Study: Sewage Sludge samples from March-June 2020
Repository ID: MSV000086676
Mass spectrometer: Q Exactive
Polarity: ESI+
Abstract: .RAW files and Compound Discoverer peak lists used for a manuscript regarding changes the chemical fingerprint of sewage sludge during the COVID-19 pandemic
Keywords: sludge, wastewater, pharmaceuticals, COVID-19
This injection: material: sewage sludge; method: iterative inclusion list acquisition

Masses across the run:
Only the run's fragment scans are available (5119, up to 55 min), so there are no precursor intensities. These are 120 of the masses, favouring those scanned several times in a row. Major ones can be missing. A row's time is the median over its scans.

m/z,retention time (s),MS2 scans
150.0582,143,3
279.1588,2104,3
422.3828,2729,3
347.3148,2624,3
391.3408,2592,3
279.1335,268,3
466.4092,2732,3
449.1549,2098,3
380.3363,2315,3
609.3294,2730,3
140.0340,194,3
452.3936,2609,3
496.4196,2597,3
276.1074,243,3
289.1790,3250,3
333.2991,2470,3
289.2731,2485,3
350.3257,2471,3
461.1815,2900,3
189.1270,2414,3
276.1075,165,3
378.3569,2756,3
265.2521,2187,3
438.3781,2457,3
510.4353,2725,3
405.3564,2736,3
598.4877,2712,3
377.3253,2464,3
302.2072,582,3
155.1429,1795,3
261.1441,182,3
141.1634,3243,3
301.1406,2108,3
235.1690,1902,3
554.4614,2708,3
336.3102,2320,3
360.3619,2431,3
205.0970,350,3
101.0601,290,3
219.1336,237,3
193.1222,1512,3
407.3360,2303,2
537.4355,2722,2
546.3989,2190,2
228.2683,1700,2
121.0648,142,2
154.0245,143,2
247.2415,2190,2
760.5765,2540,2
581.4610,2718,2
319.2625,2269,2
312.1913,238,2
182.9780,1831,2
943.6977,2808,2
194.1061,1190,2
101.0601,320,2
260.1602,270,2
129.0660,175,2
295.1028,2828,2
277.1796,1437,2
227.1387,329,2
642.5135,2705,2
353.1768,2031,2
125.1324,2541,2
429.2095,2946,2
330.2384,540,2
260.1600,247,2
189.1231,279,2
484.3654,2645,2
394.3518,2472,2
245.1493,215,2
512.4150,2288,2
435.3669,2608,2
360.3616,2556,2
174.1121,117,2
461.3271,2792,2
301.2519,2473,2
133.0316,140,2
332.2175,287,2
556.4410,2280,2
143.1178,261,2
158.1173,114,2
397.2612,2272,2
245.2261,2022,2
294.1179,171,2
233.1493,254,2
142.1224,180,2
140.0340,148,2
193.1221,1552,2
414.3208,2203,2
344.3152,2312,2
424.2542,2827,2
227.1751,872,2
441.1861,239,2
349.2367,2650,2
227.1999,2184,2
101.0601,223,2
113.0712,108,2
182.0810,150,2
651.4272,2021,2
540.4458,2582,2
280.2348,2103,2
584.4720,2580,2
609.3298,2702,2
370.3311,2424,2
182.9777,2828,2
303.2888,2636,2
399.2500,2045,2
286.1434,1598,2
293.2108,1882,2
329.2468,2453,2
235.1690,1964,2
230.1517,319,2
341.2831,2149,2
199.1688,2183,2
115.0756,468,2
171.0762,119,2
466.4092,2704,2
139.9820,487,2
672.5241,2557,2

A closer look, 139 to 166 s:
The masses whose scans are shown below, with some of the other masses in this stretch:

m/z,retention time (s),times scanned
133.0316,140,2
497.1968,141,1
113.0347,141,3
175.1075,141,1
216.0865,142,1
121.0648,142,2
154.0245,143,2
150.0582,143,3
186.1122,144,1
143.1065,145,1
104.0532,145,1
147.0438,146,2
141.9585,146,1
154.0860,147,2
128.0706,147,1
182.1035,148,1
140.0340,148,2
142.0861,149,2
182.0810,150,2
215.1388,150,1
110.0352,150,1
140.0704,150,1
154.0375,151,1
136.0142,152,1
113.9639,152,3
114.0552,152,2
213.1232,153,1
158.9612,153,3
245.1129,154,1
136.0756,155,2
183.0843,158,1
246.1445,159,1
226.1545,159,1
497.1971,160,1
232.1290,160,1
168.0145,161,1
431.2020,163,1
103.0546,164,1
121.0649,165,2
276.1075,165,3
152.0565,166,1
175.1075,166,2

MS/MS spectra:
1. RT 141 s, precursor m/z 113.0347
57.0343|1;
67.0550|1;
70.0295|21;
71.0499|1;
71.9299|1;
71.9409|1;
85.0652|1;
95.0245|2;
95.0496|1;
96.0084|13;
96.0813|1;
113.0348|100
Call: [M+H]+ of C4H4N2O2, probably Uracil, O=c1cc[nH]c(=O)[nH]1. Likely class: Diazines.
Candidates for C4H4N2O2 [M+H]+, with the chance of each: Uracil, O=c1cc[nH]c(=O)[nH]1: 0.80; none of these: 0.20
Fragment ions: 70.0295 = C3H4NO+ loss of HNCO; 95.0245 = C4H3N2O+ loss of H2O; 96.0084 = C4H2NO2+ loss of NH3; 113.0348 = C4H5N2O2+ (precursor)

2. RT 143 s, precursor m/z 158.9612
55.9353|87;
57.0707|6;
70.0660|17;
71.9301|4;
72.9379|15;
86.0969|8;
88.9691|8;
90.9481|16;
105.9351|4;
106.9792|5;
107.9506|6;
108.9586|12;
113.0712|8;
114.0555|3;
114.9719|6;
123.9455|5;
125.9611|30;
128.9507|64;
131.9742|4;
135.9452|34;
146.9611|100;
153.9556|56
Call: Likely inorganic or metal-containing ion.

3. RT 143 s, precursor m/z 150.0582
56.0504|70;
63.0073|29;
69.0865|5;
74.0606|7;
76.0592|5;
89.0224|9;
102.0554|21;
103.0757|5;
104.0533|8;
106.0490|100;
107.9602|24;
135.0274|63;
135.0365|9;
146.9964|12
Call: The ion is C5H12NO2S+. Some main peaks are unassigned, so the spectrum may be mixed.

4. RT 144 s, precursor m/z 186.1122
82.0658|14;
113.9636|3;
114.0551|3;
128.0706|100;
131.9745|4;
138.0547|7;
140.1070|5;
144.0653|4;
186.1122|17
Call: Likely formula C9H15NO3 ([M+H]+, ion C9H16NO3+). Likely class: Carboxylic acids and derivatives.
Fragment ions: 82.0658 = C5H8N+; 128.0706 = C6H10NO2+ loss of C3H6O; 138.0547 = C7H8NO2+; 140.1070 = C8H14NO+ loss of CH2O2; 186.1122 = C9H16NO3+ (precursor)

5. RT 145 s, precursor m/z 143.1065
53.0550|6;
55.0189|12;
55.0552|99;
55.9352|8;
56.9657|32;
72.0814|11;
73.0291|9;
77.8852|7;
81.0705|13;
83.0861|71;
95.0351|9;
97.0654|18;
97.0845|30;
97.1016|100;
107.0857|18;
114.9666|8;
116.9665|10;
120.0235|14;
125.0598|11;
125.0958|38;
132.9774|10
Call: Likely formula C8H14O2 ([M+H]+, ion C8H15O2+). Likely class: Lactones.
Candidates for C8H14O2 [M+H]+, with the chance of each: CCCC1CCCC(=O)O1: 0.35; gamma-Octanolactone, CCCCC1CCC(=O)O1: 0.16; none of these: 0.49
Fragment ions: 55.0189 = C3H3O+ loss of C5H12O; 55.0552 = C4H7+ loss of C4H8O2; 73.0291 = C3H5O2+ loss of C5H10; 81.0705 = C6H9+ loss of C2H6O2; 83.0861 = C6H11+ loss of C2H4O2; 97.0654 = C6H9O+ loss of C2H6O; 97.1016 = C7H13+ loss of CH2O2; 107.0857 = C8H11+ loss of 2 H2O; 125.0958 = C8H13O+ loss of H2O

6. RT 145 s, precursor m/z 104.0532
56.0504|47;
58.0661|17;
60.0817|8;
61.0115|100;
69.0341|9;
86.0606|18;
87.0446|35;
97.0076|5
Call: Likely formula C4H9NS ([M+H]+, ion C4H10NS+).
Candidates for C4H9NS [M+H]+, with the chance of each: CSCCC=N (in silico): 0.17; 1-(methylsulfanylmethyl)aziridine, CSCN1CC1: 0.10; N-(methylsulfanylmethyl)ethenamine, C=CNCSC: 0.05; none of these: 0.68
Fragment ions: 56.0504 = C3H6N+ loss of CH4S; 58.0661 = C3H8N+ loss of CH2S; 60.0817 = C3H10N+ loss of CS; 61.0115 = C2H5S+ loss of C2H5N

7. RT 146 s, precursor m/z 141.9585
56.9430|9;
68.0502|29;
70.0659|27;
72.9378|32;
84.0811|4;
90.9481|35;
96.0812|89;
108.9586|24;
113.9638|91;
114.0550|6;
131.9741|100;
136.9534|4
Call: Likely inorganic or metal-containing ion.

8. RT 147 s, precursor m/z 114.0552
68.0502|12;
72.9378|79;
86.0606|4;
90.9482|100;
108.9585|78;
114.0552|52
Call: Best ion formula, uncertain: C5H8NO2+. A better scan would help confirm this. Some main peaks are unassigned, so the spectrum may be mixed.

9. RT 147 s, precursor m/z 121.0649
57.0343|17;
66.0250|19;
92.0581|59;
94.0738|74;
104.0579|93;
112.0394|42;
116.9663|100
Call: The ion is C8H9O+. A better scan would help confirm this. Some main peaks are unassigned, so the spectrum may be mixed.

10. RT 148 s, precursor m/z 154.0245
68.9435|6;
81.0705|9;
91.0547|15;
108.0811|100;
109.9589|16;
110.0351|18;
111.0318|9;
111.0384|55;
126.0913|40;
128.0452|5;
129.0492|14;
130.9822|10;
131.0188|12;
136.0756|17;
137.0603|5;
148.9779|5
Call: Best ion formula, uncertain: C5H4N3O3+. This spectrum alone may not be enough to confirm it.

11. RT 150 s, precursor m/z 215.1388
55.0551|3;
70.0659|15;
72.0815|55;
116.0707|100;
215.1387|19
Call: Likely Valylproline, CC(C)C(N)C(=O)N1CCCC1C(=O)O or a close isomer (C10H18N2O3, [M+H]+). Likely class: Carboxylic acids and derivatives.
Fragment ions: 70.0659 = C4H8N+; 72.0815 = C4H10N+; 116.0707 = C5H10NO2+ loss of C5H9NO; 215.1387 = C10H19N2O3+ (precursor)

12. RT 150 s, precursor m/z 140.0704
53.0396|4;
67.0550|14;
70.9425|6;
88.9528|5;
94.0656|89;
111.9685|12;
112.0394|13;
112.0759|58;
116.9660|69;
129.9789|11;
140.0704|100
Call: The ion is C7H10NO2+.
Fragment ions: 53.0396 = C4H5+ loss of C3H5NO2; 67.0550 = C5H7+ loss of C2H3NO2; 94.0656 = C6H8N+ loss of CH2O2; 112.0394 = C5H6NO2+ loss of C2H4; 112.0759 = C6H10NO+ loss of CO; 140.0704 = C7H10NO2+ (precursor)

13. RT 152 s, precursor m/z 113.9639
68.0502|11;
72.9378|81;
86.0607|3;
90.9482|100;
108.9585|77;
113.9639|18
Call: Reads as iron adduct ion (FeC2H4NO+).

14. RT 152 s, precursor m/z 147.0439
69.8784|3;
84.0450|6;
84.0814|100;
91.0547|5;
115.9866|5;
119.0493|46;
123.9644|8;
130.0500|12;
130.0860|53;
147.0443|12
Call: Mass differences fit CO to 119.0493. Fragments with one fitting formula: 84.0814 C5H10N+, 84.0450 C4H6NO+. Often a marker: 84.0814 (lysine or pipecolate immonium); isomers are possible. No formula scored well. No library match.

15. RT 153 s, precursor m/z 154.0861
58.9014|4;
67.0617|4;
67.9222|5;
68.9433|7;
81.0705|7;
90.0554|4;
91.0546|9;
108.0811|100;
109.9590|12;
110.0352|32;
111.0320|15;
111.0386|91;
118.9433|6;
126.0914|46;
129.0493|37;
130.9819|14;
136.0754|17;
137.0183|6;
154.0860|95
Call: The ion is C8H12NO2+.

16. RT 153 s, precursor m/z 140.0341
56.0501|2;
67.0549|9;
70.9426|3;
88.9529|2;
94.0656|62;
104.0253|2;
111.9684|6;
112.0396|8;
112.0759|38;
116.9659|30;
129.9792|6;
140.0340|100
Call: Best ion formula, uncertain: C6H6NO3+. This spectrum alone may not be enough to confirm it.

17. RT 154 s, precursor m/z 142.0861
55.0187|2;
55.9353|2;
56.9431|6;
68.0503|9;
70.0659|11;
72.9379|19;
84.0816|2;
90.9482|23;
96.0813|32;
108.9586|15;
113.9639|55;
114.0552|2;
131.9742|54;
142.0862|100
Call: Best ion formula, uncertain: C7H12NO2+. Some main peaks are unassigned, so the spectrum may be mixed.

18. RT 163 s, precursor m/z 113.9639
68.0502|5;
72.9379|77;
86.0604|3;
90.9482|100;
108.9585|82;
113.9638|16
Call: Reads as iron adduct ion (FeC2H4NO+).

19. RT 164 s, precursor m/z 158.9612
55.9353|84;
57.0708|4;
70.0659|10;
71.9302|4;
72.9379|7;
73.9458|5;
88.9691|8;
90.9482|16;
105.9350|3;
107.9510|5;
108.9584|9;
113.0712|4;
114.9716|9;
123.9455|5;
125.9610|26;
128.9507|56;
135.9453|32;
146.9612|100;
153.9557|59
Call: Likely inorganic or metal-containing ion.

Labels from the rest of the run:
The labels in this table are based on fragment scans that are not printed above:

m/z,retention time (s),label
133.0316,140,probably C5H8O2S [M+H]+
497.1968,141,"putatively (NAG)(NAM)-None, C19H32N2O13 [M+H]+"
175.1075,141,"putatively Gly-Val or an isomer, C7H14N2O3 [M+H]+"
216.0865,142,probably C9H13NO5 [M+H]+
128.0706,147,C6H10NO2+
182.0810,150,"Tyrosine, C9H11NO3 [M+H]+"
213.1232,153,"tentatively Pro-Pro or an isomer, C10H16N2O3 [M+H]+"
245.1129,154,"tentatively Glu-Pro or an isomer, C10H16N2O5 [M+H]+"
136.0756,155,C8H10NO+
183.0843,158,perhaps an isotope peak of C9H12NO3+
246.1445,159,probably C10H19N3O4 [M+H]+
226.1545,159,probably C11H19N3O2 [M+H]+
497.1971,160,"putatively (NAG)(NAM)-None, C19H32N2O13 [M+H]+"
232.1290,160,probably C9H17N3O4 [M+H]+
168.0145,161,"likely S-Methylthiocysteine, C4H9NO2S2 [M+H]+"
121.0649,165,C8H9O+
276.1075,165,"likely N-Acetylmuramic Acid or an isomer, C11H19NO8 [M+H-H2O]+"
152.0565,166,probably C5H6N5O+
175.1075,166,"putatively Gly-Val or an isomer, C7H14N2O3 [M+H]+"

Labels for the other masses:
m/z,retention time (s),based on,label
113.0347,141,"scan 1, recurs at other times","likely Uracil, C4H4N2O2 [M+H]+ (perhaps background, or a peak's tail)"
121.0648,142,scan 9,probably C8H9O+ (the spectrum may be mixed)
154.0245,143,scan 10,tentatively C5H4N3O3+
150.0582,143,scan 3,probably C5H12NO2S+ (the spectrum may be mixed)
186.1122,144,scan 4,probably C9H15NO3 [M+H]+
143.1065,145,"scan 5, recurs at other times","probably C8H14O2 [M+H]+ (perhaps background, or a peak's tail)"
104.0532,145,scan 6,probably C4H9NS [M+H]+
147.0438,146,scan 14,unknown
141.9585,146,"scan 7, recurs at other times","probably an inorganic or metal-containing ion (perhaps background, or a peak's tail)"
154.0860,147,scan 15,probably C8H12NO2+
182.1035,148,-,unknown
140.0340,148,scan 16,tentatively C6H6NO3+
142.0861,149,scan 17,tentatively C7H12NO2+ (the spectrum may be mixed)
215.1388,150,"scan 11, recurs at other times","likely Valylproline or an isomer, C10H18N2O3 [M+H]+ (perhaps background, or a peak's tail)"
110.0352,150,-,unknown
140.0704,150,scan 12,C7H10NO2+
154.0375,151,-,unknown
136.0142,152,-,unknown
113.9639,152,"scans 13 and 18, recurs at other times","probably an iron adduct ion (perhaps background, or a peak's tail)"
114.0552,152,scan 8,tentatively C5H8NO2+ (the spectrum may be mixed)
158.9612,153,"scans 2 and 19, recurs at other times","probably an inorganic or metal-containing ion (perhaps background, or a peak's tail)"
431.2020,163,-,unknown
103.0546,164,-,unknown